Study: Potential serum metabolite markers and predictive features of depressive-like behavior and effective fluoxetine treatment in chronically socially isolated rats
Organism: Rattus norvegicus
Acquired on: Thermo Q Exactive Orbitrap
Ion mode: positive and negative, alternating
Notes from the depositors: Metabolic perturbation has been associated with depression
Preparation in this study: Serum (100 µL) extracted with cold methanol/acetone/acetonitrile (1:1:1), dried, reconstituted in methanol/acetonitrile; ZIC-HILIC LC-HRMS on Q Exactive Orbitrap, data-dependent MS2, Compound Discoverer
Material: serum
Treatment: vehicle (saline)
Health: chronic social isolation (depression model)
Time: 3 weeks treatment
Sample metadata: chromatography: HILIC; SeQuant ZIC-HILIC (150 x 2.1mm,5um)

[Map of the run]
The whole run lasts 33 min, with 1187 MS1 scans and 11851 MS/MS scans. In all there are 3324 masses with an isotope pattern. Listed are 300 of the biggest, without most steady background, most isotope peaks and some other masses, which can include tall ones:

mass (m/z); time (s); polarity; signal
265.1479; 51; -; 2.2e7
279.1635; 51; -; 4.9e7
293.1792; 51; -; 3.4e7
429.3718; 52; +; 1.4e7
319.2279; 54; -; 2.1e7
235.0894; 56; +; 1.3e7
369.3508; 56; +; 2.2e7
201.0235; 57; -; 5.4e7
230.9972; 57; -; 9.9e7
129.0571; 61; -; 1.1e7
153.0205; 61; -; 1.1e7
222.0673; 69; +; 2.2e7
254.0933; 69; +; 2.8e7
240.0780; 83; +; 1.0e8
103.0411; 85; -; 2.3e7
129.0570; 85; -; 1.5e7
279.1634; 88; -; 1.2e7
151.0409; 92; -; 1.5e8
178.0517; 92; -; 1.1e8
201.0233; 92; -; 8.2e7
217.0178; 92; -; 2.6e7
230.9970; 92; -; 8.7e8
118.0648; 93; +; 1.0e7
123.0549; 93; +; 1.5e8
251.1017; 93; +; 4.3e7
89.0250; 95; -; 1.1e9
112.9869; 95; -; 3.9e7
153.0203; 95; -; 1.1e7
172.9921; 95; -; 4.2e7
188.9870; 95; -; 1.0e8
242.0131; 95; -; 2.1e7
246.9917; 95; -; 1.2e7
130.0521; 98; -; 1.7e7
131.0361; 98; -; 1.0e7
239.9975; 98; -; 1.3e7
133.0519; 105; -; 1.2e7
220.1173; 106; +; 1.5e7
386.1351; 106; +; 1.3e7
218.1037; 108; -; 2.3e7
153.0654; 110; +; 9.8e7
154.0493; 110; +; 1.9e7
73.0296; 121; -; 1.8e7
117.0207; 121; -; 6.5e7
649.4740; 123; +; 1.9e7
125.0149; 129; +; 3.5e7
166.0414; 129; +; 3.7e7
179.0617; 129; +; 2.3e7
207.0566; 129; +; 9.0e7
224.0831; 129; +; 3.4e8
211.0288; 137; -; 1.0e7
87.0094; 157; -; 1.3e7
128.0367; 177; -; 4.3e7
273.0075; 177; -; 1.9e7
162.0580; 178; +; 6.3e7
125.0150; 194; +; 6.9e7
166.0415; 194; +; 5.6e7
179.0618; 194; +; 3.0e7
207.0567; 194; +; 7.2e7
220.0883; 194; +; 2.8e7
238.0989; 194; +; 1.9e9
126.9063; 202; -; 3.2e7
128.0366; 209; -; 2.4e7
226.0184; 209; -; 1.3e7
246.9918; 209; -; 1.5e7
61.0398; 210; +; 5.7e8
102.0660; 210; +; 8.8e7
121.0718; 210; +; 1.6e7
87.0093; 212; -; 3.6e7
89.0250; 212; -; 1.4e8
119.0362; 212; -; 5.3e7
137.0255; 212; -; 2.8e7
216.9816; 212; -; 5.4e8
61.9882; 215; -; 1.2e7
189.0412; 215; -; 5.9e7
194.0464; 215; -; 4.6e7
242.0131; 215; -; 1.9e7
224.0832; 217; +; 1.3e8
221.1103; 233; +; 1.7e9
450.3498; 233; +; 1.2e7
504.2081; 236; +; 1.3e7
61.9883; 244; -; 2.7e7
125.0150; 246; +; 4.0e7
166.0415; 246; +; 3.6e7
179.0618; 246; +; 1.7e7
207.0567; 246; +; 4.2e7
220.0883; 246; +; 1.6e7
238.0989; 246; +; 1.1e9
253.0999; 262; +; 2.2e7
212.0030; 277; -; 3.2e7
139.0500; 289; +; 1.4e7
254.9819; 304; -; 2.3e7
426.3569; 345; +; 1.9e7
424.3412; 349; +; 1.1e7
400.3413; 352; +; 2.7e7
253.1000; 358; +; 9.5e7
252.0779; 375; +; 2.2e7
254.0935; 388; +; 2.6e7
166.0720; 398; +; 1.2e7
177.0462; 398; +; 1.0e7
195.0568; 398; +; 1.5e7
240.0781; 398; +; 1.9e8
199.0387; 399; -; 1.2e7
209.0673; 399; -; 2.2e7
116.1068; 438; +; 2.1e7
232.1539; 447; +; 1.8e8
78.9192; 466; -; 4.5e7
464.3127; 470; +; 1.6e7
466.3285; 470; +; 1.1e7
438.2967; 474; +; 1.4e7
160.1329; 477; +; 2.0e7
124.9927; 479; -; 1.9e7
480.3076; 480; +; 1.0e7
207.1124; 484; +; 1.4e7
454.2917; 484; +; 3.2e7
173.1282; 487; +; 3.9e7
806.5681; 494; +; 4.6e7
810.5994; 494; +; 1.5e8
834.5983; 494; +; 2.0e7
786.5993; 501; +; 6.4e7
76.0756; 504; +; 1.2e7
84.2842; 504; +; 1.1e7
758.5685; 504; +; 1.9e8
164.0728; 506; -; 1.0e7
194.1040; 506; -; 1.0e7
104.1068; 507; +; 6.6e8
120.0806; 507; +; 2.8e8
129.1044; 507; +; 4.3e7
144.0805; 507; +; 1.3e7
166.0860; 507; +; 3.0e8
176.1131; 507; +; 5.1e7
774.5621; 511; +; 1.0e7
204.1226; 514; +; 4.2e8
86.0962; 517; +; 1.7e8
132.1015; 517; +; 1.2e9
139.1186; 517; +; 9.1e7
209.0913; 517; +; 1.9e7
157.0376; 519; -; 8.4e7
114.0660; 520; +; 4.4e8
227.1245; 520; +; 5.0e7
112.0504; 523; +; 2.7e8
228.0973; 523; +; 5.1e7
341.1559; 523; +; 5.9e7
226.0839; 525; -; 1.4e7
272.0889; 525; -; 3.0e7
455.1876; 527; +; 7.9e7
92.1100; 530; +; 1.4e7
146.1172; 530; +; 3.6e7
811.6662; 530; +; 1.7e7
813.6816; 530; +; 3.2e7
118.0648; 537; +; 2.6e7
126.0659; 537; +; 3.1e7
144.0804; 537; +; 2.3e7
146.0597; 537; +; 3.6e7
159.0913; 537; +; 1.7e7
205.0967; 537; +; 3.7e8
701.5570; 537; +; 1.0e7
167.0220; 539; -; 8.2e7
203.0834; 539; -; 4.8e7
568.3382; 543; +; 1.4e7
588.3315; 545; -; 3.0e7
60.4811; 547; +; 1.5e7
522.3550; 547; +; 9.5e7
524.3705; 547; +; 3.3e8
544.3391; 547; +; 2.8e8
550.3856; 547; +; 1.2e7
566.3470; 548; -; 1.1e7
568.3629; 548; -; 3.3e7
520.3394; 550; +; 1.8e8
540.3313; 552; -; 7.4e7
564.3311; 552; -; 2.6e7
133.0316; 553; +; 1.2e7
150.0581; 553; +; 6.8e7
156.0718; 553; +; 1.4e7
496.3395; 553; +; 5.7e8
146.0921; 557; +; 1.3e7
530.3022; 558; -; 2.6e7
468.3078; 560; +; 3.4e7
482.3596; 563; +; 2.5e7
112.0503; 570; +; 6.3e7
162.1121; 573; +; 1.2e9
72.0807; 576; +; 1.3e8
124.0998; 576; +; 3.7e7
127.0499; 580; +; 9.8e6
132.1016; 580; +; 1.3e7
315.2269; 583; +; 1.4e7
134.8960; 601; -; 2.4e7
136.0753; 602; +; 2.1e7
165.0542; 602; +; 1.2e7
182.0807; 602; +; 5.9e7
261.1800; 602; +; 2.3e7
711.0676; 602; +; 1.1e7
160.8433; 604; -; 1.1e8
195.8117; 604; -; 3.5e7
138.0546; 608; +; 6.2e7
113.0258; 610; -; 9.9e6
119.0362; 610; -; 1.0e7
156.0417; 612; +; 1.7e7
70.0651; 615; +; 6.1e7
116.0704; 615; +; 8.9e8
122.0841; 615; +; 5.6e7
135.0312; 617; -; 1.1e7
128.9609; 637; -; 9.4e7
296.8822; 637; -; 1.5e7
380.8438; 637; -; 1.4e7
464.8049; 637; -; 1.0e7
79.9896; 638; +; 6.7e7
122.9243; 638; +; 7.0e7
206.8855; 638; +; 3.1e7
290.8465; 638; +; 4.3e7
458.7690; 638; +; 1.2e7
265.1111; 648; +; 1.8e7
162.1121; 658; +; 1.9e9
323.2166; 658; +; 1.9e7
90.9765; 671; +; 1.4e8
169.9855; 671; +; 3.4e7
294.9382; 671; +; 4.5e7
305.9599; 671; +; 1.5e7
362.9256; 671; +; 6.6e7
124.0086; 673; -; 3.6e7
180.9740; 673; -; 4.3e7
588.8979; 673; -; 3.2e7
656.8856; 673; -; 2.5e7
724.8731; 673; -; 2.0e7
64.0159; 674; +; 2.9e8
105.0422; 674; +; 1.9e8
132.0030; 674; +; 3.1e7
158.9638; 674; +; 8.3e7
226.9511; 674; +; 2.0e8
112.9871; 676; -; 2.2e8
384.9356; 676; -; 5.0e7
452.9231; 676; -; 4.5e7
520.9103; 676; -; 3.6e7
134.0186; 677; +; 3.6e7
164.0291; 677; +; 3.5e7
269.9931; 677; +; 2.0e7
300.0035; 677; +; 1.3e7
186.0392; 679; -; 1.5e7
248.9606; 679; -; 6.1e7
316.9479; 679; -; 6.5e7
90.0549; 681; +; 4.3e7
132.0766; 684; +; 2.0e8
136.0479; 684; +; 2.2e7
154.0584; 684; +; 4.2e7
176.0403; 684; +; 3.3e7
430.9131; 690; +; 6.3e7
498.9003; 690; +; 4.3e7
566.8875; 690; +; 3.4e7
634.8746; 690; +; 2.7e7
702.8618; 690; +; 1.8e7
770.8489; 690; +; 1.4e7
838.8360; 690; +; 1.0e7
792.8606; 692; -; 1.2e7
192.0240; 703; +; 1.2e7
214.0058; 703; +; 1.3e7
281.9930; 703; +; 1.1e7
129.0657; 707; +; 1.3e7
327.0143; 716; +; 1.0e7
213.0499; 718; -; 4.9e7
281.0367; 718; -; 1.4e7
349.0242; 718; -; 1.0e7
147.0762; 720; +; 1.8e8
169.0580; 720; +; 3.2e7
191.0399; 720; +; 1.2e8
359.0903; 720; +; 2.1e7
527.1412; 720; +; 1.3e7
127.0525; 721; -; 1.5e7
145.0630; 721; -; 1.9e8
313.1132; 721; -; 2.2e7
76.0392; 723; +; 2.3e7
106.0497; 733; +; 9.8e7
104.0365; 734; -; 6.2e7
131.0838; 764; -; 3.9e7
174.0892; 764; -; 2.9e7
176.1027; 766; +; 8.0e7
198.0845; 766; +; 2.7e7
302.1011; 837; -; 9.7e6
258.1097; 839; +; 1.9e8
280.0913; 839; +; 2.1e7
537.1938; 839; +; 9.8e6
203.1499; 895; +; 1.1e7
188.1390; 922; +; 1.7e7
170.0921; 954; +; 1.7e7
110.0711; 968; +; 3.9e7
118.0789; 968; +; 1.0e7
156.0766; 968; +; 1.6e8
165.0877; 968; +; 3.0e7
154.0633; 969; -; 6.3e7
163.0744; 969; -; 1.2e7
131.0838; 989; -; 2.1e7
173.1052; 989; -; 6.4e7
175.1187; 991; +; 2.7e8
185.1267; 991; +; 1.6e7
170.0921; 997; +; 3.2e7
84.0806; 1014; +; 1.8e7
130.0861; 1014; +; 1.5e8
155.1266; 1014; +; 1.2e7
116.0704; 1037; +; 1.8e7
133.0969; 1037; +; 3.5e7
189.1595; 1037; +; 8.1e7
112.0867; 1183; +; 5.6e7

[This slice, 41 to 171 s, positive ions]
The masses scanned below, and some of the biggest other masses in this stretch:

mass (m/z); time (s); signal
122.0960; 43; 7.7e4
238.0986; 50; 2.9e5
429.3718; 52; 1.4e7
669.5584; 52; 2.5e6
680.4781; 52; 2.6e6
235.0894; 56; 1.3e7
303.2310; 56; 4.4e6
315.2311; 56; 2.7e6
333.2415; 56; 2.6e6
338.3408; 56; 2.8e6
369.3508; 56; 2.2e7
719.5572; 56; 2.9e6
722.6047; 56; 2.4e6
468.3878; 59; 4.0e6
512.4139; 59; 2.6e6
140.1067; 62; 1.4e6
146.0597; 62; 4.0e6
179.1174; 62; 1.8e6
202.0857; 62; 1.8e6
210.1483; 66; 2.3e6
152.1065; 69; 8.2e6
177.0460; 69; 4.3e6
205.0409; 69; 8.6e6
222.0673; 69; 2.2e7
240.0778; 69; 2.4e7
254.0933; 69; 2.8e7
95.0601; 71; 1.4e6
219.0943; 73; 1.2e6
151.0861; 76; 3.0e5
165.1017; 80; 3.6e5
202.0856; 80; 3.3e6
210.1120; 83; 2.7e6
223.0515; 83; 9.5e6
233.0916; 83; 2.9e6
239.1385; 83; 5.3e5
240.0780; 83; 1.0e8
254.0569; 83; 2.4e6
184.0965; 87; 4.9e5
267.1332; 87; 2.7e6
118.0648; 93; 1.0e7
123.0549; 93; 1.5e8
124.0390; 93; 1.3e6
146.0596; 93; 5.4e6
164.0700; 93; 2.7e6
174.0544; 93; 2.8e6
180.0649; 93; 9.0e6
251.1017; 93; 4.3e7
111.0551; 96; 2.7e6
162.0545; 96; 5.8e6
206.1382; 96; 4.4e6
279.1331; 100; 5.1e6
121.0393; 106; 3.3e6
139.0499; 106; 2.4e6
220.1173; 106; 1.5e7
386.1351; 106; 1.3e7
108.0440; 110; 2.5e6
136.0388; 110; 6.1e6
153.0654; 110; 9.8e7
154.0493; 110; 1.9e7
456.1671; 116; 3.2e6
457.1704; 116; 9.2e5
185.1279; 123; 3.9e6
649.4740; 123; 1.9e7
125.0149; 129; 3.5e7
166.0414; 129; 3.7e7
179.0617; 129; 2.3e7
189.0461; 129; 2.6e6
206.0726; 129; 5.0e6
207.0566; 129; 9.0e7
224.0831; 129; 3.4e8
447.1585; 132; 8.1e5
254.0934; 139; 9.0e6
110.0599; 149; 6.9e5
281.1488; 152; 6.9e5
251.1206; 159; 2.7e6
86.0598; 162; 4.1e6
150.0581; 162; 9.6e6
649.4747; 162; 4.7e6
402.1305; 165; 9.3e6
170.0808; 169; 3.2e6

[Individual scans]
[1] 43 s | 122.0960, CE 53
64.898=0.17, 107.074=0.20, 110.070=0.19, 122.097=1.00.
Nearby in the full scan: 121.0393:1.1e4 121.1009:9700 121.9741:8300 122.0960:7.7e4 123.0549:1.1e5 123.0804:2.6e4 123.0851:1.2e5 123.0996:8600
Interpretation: Ion C8H12N+, likely [M+H]+ of C8H11N; structure open.

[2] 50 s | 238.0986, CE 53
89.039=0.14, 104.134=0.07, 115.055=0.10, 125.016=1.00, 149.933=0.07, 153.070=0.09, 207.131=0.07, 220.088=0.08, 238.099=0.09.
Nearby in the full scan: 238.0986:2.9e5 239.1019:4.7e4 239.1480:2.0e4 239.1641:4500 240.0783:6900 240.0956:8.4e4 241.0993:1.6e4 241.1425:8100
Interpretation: Ion formula C13H17ClNO+; adduct and structure open. Likely class: Benzene and substituted derivatives.
Assigned peaks: 89.039: C7H5+ | 115.055: C9H7+ | 125.016: C7H6Cl+ | 238.099: C13H17ClNO+ (precursor)

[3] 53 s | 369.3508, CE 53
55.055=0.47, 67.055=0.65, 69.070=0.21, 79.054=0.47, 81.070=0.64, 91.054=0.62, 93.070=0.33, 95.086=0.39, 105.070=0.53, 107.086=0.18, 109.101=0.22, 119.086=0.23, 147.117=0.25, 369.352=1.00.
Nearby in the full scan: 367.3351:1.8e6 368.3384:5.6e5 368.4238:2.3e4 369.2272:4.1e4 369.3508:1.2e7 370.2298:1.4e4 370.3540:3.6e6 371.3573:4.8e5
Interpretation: Ion formula C27H45+; adduct and structure open.
Assigned peaks: 55.055: C4H7+ | 67.055: C5H7+ | 69.070: C5H9+ | 79.054: C6H7+ | 81.070: C6H9+ | 91.054: C7H7+ | 93.070: C7H9+ | 95.086: C7H11+ | 105.070: C8H9+ | 107.086: C8H11+ | 109.101: C8H13+ | 119.086: C9H11+ | 147.117: C11H15+ | 369.352: C27H45+ (precursor)

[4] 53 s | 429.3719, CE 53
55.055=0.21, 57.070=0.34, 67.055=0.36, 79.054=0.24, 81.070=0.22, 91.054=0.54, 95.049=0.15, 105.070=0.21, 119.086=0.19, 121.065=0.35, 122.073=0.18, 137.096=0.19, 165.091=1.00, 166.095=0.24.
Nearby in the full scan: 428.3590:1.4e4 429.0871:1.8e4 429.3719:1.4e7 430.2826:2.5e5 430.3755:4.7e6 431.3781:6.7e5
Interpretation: Best ion formula, uncertain: C29H49O2+.
Assigned peaks: 55.055: C4H7+ | 57.070: C4H9+ | 67.055: C5H7+ | 79.054: C6H7+ | 81.070: C6H9+ | 91.054: C7H7+ | 95.049: C6H7O+ | 105.070: C8H9+ | 119.086: C9H11+ | 121.065: C8H9O+ | 122.073: C8H10O+• | 137.096: C9H13O+ | 165.091: C10H13O2+

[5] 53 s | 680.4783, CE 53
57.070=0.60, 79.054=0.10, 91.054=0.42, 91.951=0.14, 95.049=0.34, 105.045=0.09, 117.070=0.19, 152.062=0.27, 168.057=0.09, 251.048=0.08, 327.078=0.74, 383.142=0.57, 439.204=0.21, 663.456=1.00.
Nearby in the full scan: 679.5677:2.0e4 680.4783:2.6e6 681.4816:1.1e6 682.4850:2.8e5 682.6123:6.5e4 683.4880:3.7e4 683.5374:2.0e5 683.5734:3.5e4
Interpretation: Ion formula C42H67NO4P+; adduct and structure open. Likely class: Organic phosphoric acids and derivatives.
Assigned peaks: 57.070: C4H9+ | 79.054: C6H7+ | 91.054: C7H7+ | 95.049: C6H7O+ | 117.070: C9H9+ | 251.048: C12H12O4P+ | 327.078: C18H16O4P+ | 383.142: C22H24O4P+ | 439.204: C26H32O4P+ | 663.456: C42H64O4P+

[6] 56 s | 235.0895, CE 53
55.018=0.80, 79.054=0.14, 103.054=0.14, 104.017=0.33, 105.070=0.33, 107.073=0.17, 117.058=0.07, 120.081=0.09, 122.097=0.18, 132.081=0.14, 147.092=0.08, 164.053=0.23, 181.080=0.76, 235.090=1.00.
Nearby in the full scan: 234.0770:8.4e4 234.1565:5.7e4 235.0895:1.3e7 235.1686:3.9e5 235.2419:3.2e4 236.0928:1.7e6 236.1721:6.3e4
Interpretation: Ion C12H15N2OS+, likely [M+H]+ of C12H14N2OS; structure open. Likely class: Benzene and substituted derivatives.
Assigned peaks: 55.018: C3H3O+ | 79.054: C6H7+ | 103.054: C8H7+ | 104.017: C3H6NOS+ | 105.070: C8H9+ | 107.073: C7H9N+• | 120.081: C8H10N+ | 122.097: C8H12N+ | 132.081: C9H10N+ | 147.092: C9H11N2+ | 164.053: C9H10NS+ | 181.080: C9H13N2S+ | 235.090: C12H15N2OS+ (precursor)
Candidates for C12H14N2OS [M+H]+, with the chance of each: 2-(2,6-dimethylphenyl)imino-1,3-thiazinan-4-one, Cc1cccc(C)c1N=C1NC(=O)CCS1: 49% | 2-(2,4-dimethylphenyl)imino-1,3-thiazinan-4-one, Cc1ccc(N=C2NC(=O)CCS2)c(C)c1: 13% | not listed: 38%

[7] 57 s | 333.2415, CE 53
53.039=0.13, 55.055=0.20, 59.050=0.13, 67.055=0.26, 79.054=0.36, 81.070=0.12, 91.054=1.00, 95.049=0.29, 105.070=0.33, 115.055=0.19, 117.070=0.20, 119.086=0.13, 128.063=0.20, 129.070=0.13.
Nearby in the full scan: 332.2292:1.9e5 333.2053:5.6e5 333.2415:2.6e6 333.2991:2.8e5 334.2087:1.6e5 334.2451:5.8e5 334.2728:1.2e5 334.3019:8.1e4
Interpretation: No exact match. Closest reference: Corticosterone, CC12CCC(=O)C=C1CCC1C2C(O)CC2(C)C(C(=O)CO)CCC12 ([M+H]+ 347.2217), shifted by -13.9793 (+H2 -O). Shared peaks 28, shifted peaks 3. Formula C21H32O3, [M+H]+. Reads as a carbonyl reduced to CH2. Treat the relationship as a lead only.
Assigned peaks: 53.039: C4H5+ | 55.055: C4H7+ | 67.055: C5H7+ | 79.054: C6H7+ | 81.070: C6H9+ | 91.054: C7H7+ | 95.049: C6H7O+ | 105.070: C8H9+ | 115.055: C9H7+ | 117.070: C9H9+ | 119.086: C9H11+ | 128.063: C10H8+• | 129.070: C10H9+

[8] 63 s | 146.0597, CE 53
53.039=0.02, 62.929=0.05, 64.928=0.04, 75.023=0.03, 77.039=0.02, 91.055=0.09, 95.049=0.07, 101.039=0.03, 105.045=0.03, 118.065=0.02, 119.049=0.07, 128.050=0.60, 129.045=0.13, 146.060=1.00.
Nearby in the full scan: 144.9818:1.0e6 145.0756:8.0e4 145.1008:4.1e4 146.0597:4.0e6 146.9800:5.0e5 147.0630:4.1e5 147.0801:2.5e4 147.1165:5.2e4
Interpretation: Ion formula C9H8NO+; adduct and structure open. Likely class: Isoquinolines and derivatives. Possibly formed in the source.
Assigned peaks: 91.055: C7H7+ | 101.039: C8H5+ | 119.049: C8H7O+ | 128.050: C9H6N+ | 146.060: C9H8NO+ (precursor)

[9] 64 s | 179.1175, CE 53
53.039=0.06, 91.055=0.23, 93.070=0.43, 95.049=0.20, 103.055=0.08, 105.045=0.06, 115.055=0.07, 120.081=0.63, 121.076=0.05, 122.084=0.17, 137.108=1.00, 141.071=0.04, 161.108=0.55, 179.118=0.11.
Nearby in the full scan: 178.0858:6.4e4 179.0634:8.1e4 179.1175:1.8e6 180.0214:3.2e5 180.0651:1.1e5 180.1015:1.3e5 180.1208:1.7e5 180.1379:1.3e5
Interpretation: Ion formula C10H15N2O+; adduct and structure open. Likely class: Benzene and substituted derivatives.
Assigned peaks: 53.039: C4H5+ | 91.055: C7H7+ | 93.070: C7H9+ | 95.049: C6H7O+ | 103.055: C8H7+ | 105.045: C6H5N2+ | 115.055: C9H7+ | 120.081: C8H10N+ | 121.076: C7H9N2+ | 137.108: C8H13N2+ | 161.108: C10H13N2+ | 179.118: C10H15N2O+ (precursor)

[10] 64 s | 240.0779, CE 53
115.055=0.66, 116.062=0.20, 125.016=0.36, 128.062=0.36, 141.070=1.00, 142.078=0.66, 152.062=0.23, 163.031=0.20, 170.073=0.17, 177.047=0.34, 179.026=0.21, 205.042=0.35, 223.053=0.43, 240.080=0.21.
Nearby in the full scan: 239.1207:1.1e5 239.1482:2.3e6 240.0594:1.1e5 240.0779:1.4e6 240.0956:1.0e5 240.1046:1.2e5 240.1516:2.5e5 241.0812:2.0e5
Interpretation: Ion formula C12H15ClNO2+; adduct and structure open. Likely class: Benzene and substituted derivatives.
Assigned peaks: 115.055: C9H7+ | 116.062: C9H8+• | 125.016: C7H6Cl+ | 128.062: C10H8+• | 141.070: C11H9+ | 142.078: C11H10+• | 152.062: C12H8+• | 163.031: C10H8Cl+ | 170.073: C9H13ClN+ | 177.047: C11H10Cl+ | 179.026: C10H8ClO+ | 205.042: C12H10ClO+ | 223.053: C12H12ClO2+ | 240.080: C12H15ClNO2+ (precursor)

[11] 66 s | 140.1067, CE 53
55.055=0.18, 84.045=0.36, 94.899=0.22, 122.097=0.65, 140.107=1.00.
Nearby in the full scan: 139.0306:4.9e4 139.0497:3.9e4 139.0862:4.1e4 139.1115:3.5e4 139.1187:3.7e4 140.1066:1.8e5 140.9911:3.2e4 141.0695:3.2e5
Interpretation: Ion formula C8H14NO+; adduct and structure open.
Assigned peaks: 55.055: C4H7+ | 84.045: C4H6NO+ | 122.097: C8H12N+ | 140.107: C8H14NO+ (precursor)
Candidates for C8H13NO [M+H]+, with the chance of each: 1-azaspiro[4.4]non-7-en-9-ol, OC1C=CCC12CCCN2: 7% | Supinidine, OCC1=CCN2CCCC12: 5% | 2-(cyclopropylmethyl)pyrrolidin-3-one, O=C1CCNC1CC1CC1: 4% | not listed: 84%

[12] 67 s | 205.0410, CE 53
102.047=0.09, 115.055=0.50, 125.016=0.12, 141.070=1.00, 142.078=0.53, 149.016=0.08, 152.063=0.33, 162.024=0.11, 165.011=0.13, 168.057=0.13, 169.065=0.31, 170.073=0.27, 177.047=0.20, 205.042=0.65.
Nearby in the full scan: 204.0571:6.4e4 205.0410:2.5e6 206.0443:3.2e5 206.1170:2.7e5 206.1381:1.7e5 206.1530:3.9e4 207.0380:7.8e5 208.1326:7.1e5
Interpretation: Ion formula C12H10ClO+; adduct and structure open. Possibly formed in the source.
Assigned peaks: 115.055: C9H7+ | 125.016: C7H6Cl+ | 141.070: C11H9+ | 142.078: C11H10+• | 149.016: C9H6Cl+ | 152.063: C12H8+• | 162.024: C10H7Cl+• | 165.011: C9H6ClO+ | 169.065: C12H9O+ | 170.073: C12H10O+• | 177.047: C11H10Cl+ | 205.042: C12H10ClO+ (precursor)

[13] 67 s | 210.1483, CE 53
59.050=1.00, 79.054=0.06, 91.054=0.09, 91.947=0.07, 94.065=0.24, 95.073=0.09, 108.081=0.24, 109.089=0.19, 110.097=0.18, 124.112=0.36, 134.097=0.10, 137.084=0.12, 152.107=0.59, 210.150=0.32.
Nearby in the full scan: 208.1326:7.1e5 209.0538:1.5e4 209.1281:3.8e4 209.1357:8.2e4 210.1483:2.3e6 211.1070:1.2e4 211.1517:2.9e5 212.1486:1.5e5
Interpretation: Ion formula C12H20NO2+; adduct and structure open.
Assigned peaks: 59.050: C3H7O+ | 79.054: C6H7+ | 91.054: C7H7+ | 94.065: C6H8N+ | 108.081: C7H10N+ | 110.097: C7H12N+ | 124.112: C8H14N+ | 134.097: C9H12N+ | 137.084: C8H11NO+• | 152.107: C9H14NO+ | 210.150: C12H20NO2+ (precursor)

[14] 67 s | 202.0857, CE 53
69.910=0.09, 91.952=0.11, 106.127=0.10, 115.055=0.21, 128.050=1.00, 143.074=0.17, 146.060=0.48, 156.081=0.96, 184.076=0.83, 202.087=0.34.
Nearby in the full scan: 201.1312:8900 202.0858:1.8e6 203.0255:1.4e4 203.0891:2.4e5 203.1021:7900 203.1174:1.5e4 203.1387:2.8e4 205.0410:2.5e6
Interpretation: C12H12NO2+ fits the precursor's mass; [M+H]+ of C12H11NO2. Structure not assigned.
Assigned peaks: 115.055: C9H7+ | 128.050: C9H6N+ | 143.074: C10H9N+• | 146.060: C9H8NO+ | 156.081: C11H10N+ | 184.076: C12H10NO+ | 202.087: C12H12NO2+ (precursor)

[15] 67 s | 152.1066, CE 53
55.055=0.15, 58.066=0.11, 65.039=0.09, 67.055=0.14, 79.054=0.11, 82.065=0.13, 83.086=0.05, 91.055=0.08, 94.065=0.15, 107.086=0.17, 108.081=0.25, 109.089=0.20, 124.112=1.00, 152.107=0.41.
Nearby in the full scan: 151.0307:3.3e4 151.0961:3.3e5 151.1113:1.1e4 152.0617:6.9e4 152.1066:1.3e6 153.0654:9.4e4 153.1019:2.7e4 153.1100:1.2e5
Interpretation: Ion formula C9H14NO+; adduct and structure open.
Assigned peaks: 55.055: C4H7+ | 58.066: C3H8N+ | 65.039: C5H5+ | 67.055: C5H7+ | 79.054: C6H7+ | 82.065: C5H8N+ | 83.086: C6H11+ | 91.055: C7H7+ | 94.065: C6H8N+ | 107.086: C8H11+ | 108.081: C7H10N+ | 124.112: C8H14N+ | 152.107: C9H14NO+ (precursor)

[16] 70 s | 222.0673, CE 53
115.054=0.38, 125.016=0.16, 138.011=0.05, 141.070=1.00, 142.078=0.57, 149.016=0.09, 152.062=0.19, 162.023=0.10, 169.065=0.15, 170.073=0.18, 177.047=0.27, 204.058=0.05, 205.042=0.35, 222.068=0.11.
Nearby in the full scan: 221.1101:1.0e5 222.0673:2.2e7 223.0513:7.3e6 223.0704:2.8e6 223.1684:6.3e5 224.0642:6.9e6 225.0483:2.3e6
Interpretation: Ion formula C12H13ClNO+; adduct and structure open. Likely class: Benzene and substituted derivatives.
Assigned peaks: 115.054: C9H7+ | 125.016: C7H6Cl+ | 138.011: C7H5ClN+ | 141.070: C11H9+ | 142.078: C11H10+• | 149.016: C9H6Cl+ | 152.062: C12H8+• | 177.047: C11H10Cl+ | 204.058: C12H11ClN+ | 205.042: C12H10ClO+ | 222.068: C12H13ClNO+ (precursor)

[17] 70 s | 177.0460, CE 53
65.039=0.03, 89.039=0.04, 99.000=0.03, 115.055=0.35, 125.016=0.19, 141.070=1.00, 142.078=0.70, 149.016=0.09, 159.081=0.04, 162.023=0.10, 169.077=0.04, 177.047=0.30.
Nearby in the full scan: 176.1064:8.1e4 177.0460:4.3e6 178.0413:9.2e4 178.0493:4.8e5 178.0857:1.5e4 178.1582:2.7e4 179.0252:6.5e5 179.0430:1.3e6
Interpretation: Ion formula C11H10Cl+; adduct and structure open. Possibly formed in the source.
Assigned peaks: 89.039: C7H5+ | 115.055: C9H7+ | 125.016: C7H6Cl+ | 141.070: C11H9+ | 142.078: C11H10+• | 149.016: C9H6Cl+ | 177.047: C11H10Cl+ (precursor)

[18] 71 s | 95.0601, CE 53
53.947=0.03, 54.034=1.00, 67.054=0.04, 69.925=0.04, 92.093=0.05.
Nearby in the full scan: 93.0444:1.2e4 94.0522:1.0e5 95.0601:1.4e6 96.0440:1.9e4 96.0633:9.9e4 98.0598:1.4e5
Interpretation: Ion formula C5H7N2+; adduct and structure open.
Assigned peaks: 54.034: C3H4N+

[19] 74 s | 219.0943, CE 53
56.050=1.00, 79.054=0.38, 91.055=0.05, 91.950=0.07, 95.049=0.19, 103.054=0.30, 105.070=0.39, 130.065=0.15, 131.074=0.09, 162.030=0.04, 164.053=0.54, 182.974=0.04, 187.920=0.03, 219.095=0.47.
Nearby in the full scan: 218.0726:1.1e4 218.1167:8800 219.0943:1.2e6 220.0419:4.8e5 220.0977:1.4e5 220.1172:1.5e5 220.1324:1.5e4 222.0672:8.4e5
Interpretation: Ion C12H15N2S+, likely [M+H]+ of C12H14N2S; structure open. Likely class: Benzene and substituted derivatives.
Assigned peaks: 56.050: C3H6N+ | 79.054: C6H7+ | 91.055: C7H7+ | 103.054: C8H7+ | 105.070: C8H9+ | 130.065: C9H8N+ | 164.053: C9H10NS+ | 219.095: C12H15N2S+ (precursor)
Candidates for C12H14N2S [M+H]+, with the chance of each: C#CCNC(=S)Nc1c(C)cccc1C (in silico): 13% | not listed: 87%

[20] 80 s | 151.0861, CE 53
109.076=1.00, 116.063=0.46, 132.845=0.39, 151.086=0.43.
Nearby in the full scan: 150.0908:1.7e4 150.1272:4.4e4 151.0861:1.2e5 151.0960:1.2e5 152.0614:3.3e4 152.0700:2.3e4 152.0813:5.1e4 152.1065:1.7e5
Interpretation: Best ion formula, uncertain: C8H11N2O+. The spectrum may be mixed.
Assigned peaks: 109.076: C6H9N2+ | 151.086: C8H11N2O+ (precursor)
Candidates for C8H10N2O [M+H]+, with the chance of each: 3-Aminoacetanilide, CC(=O)Nc1cccc(N)c1: 7% | 4`-Aminoacetanilide, CC(=O)Nc1ccc(N)cc1: 3% | not listed: 90%

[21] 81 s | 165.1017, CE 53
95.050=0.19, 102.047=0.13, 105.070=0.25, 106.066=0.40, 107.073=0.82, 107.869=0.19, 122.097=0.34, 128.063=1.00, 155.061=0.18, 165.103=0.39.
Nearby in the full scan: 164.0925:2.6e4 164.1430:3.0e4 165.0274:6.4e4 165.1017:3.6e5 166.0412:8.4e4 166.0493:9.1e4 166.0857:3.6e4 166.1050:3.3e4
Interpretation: Ion C9H13N2O+, likely [M+H]+ of C9H12N2O; structure open. Likely class: Benzene and substituted derivatives.
Assigned peaks: 95.050: C6H7O+ | 102.047: C8H6+• | 105.070: C8H9+ | 106.066: C7H8N+ | 107.073: C7H9N+• | 122.097: C8H12N+ | 165.103: C9H13N2O+ (precursor)
Candidates for C9H12N2O [M+H]+, with the chance of each: (2,6-dimethylphenyl)urea, Cc1cccc(C)c1NC(N)=O: 12% | (2,4-dimethylphenyl)urea, Cc1ccc(NC(N)=O)c(C)c1: 6% | not listed: 82%

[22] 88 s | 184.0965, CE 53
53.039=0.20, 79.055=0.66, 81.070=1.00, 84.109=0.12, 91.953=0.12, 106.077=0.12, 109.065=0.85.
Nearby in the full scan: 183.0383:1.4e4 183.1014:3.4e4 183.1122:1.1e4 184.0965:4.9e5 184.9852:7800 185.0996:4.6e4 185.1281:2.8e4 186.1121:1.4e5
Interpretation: Ion formula C9H14NO3+; adduct and structure open. Likely class: Carboxylic acids and derivatives.
Assigned peaks: 53.039: C4H5+ | 79.055: C6H7+ | 81.070: C6H9+ | 106.077: C8H10+• | 109.065: C7H9O+

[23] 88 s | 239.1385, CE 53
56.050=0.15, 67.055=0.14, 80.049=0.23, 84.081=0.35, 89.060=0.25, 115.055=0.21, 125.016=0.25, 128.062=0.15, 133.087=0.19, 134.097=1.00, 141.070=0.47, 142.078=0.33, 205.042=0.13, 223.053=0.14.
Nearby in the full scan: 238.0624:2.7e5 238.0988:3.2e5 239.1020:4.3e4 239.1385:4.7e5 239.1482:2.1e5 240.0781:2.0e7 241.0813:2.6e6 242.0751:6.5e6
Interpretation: Ion C12H19N2O3+, likely [M+H]+ of C12H18N2O3; structure open. Likely class: Carboxylic acids and derivatives. A better scan would help confirm this.
Assigned peaks: 56.050: C3H6N+ | 67.055: C5H7+ | 80.049: C5H6N+ | 84.081: C5H10N+ | 115.055: C9H7+ | 128.062: C10H8+• | 134.097: C9H12N+ | 141.070: C11H9+ | 142.078: C11H10+•
Candidates for C12H18N2O3 [M+H]+, with the chance of each: CC(=O)NC(CCCCn1cccc1)C(=O)O (in silico): 20% | not listed: 80%

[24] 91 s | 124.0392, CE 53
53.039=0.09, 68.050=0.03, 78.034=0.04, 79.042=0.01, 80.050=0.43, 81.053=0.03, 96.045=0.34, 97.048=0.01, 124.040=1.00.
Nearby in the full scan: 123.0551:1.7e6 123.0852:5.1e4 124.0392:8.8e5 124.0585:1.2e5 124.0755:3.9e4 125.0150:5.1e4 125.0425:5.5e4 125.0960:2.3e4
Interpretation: Putatively nicotinic acid (C6H5NO2, [M+H]+): O=C(O)c1cccnc1 Ambiguous: Isonicotinic acid (O=C(O)c1ccncc1) fits too. Belongs to Organoheterocyclic compounds > Pyridines and derivatives.
Assigned peaks: 53.039: C4H5+ | 68.050: C4H6N+ | 78.034: C5H4N+ | 80.050: C5H6N+ | 96.045: C5H6NO+ | 124.040: C6H6NO2+ (precursor)

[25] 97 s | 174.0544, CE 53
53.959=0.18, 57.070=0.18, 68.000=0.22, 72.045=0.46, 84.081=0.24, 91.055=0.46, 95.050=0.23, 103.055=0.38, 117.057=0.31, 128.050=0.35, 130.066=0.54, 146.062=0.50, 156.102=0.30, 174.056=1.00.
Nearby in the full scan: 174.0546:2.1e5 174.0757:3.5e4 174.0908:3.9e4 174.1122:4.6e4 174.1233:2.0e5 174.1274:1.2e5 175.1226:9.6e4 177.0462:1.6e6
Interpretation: Ion C10H8NO2+, likely [M+H]+ of C10H7NO2; structure open. The spectrum may be mixed.

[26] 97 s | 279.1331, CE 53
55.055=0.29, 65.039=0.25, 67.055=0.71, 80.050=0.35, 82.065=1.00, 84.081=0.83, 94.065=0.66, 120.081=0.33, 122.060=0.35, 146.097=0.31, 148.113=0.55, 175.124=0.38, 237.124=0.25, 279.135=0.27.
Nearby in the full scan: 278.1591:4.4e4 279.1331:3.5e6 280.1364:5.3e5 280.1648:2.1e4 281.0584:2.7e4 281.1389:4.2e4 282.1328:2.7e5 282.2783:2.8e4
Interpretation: Ion formula C14H19N2O4+; adduct and structure open. Another ion of the same compound would help confirm this.
Assigned peaks: 55.055: C4H7+ | 65.039: C5H5+ | 67.055: C5H7+ | 80.050: C5H6N+ | 82.065: C5H8N+ | 84.081: C5H10N+ | 94.065: C6H8N+ | 120.081: C8H10N+ | 122.060: C7H8NO+ | 146.097: C10H12N+ | 148.113: C10H14N+ | 175.124: C11H15N2+ | 237.124: C12H17N2O3+ | 279.135: C14H19N2O4+ (precursor)

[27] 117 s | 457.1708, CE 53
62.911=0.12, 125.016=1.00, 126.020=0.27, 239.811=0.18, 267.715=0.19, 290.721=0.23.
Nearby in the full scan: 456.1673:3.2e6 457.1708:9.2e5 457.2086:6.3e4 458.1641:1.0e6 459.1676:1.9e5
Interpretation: Candidate ion formulas, none certain: C25H30ClN2O2S+ 0.09.

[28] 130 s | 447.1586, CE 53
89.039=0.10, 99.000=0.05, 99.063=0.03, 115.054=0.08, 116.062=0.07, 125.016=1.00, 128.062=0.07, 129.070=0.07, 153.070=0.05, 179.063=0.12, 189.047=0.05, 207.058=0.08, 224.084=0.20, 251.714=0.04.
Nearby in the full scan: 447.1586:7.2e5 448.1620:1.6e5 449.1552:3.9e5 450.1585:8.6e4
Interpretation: Ion formula C24H29Cl2N2O2+; adduct and structure open.
Assigned peaks: 89.039: C7H5+ | 99.000: C5H4Cl+ | 115.054: C9H7+ | 125.016: C7H6Cl+ | 129.070: C10H9+ | 153.070: C12H9+ | 179.063: C11H12Cl+ | 189.047: C12H10Cl+ | 207.058: C12H12ClO+ | 224.084: C12H15ClNO+

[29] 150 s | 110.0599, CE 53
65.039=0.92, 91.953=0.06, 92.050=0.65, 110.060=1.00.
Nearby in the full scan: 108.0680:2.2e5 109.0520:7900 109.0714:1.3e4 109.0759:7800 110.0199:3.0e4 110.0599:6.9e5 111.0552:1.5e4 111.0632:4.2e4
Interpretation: Ion formula C6H8NO+; adduct and structure open.
Assigned peaks: 65.039: C5H5+ | 92.050: C6H6N+ | 110.060: C6H8NO+ (precursor)

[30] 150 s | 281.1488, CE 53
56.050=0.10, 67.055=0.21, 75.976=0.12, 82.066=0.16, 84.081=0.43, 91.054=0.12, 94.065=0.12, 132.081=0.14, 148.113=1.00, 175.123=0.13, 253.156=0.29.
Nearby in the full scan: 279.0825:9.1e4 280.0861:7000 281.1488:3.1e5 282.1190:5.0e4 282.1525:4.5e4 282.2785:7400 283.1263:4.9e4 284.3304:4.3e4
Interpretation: Level 4: C14H20N2O4 | [M+H]+.
Assigned peaks: 56.050: C3H6N+ | 67.055: C5H7+ | 82.066: C5H8N+ | 84.081: C5H10N+ | 91.054: C7H7+ | 94.065: C6H8N+ | 132.081: C9H10N+ | 148.113: C10H14N+ | 175.123: C11H15N2+ | 253.156: C13H21N2O3+

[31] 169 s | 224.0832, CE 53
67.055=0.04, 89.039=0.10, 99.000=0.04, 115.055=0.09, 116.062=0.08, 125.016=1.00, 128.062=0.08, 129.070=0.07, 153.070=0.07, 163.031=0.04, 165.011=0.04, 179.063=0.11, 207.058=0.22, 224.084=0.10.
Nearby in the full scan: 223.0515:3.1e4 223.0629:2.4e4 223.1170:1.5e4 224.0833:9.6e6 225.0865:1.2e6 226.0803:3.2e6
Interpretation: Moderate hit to Norketamine, NC1(c2ccccc2Cl)CCCCC1=O; C12H14ClNO as [M+H]+. The formula is firmer than the structure. Class: Benzene and substituted derivatives.
Assigned peaks: 67.055: C5H7+ | 115.055: C9H7+ | 125.016: C7H6Cl+ | 129.070: C10H9+ | 163.031: C10H8Cl+ | 165.011: C9H6ClO+ | 179.063: C11H12Cl+ | 207.058: C12H12ClO+ | 224.084: C12H15ClNO+ (precursor)

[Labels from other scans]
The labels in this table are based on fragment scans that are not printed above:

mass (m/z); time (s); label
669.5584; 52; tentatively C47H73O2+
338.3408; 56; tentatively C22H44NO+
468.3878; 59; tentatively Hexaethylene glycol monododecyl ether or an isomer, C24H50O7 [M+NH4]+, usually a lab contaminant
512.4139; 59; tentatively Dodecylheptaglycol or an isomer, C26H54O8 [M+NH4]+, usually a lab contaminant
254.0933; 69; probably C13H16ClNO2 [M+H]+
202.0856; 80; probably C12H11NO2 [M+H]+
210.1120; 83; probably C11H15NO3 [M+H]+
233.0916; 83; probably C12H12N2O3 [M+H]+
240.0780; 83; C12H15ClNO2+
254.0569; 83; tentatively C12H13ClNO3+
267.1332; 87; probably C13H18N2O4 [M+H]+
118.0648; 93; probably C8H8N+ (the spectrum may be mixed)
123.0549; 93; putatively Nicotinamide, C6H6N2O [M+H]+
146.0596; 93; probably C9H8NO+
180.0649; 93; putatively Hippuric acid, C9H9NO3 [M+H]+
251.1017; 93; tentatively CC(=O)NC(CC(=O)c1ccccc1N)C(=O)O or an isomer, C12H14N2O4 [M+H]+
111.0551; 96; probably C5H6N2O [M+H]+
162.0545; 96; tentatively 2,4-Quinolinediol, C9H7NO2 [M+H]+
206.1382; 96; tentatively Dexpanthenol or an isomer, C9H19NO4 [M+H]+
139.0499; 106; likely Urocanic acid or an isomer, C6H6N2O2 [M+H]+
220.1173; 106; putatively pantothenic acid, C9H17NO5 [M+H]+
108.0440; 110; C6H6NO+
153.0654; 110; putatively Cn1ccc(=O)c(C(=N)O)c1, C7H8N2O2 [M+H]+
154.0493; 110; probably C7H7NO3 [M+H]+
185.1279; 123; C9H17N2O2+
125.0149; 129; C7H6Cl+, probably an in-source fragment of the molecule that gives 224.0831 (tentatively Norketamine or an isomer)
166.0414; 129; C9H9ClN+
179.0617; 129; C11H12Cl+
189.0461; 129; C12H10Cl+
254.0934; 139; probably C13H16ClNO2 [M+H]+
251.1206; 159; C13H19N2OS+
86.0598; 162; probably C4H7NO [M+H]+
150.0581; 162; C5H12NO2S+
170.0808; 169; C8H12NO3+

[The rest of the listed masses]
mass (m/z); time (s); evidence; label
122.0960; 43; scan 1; probably C8H11N [M+H]+
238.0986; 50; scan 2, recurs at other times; C13H17ClNO+ (perhaps background, or a peak's tail)
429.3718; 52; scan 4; tentatively C29H49O2+
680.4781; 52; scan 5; C42H67NO4P+
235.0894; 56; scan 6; probably C12H14N2OS [M+H]+
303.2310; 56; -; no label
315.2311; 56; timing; probably [M+H-H2O]+ of the molecule that gives 333.2415 (C21H32O3)
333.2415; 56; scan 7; probably C21H32O3 [M+H]+
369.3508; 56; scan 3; C27H45+
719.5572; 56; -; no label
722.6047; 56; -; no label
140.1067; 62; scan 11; C8H14NO+
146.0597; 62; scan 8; C9H8NO+
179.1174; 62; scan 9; C10H15N2O+
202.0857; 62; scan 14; probably C12H11NO2 [M+H]+
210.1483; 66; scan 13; C12H20NO2+
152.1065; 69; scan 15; C9H14NO+
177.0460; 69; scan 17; C11H10Cl+
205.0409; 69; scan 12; C12H10ClO+
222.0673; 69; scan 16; C12H13ClNO+
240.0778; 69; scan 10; C12H15ClNO2+
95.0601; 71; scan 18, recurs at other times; C5H7N2+ (perhaps background, or a peak's tail)
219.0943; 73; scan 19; probably C12H14N2S [M+H]+
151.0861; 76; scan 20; tentatively C8H11N2O+ (the spectrum may be mixed)
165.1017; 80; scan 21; probably C9H12N2O [M+H]+
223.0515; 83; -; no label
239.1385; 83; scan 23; probably C12H18N2O3 [M+H]+
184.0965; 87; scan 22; C9H14NO3+
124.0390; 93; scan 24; putatively nicotinic acid or an isomer, C6H5NO2 [M+H]+
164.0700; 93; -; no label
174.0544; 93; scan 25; probably C10H7NO2 [M+H]+ (the spectrum may be mixed)
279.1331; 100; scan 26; probably C14H19N2O4+
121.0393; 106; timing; probably [M+H-H2O]+ of the molecule that gives 139.0499 (likely Urocanic acid or an isomer)
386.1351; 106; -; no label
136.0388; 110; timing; probably [M+H-H2O]+ of the molecule that gives 154.0493 (C7H7NO3)
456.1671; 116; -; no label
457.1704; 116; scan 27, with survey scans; probably an isotope peak of 456.1671
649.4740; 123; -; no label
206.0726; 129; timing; probably [M+H-H2O]+ of the molecule that gives 224.0831 (tentatively Norketamine or an isomer)
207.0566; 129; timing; probably [M+H-NH3]+ of the molecule that gives 224.0831 (tentatively Norketamine or an isomer)
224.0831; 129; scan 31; tentatively Norketamine or an isomer, C12H14ClNO [M+H]+
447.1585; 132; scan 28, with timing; probably [2M+H]+ of the molecule that gives 224.0831 (tentatively Norketamine or an isomer)
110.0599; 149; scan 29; C6H8NO+
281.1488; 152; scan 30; probably C14H20N2O4 [M+H]+
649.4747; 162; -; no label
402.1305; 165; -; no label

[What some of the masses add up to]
- At 56 s, 2 masses probably come from one molecule, C21H32O3: 333.2415 [M+H]+ and 315.2311 [M+H-H2O]+.
- At 106 s, 2 masses probably come from one molecule, likely Urocanic acid or an isomer (C6H6N2O2): 139.0499 [M+H]+ and 121.0393 [M+H-H2O]+.
- At 110 s, 2 masses probably come from one molecule, C7H7NO3: 154.0493 [M+H]+ and 136.0388 [M+H-H2O]+.
- At 129 s, 5 masses probably come from one molecule, tentatively Norketamine or an isomer (C12H14ClNO): 224.0831 [M+H]+, 206.0726 [M+H-H2O]+, 447.1585 [2M+H]+, 207.0566 [M+H-NH3]+ and 125.0149 fragment.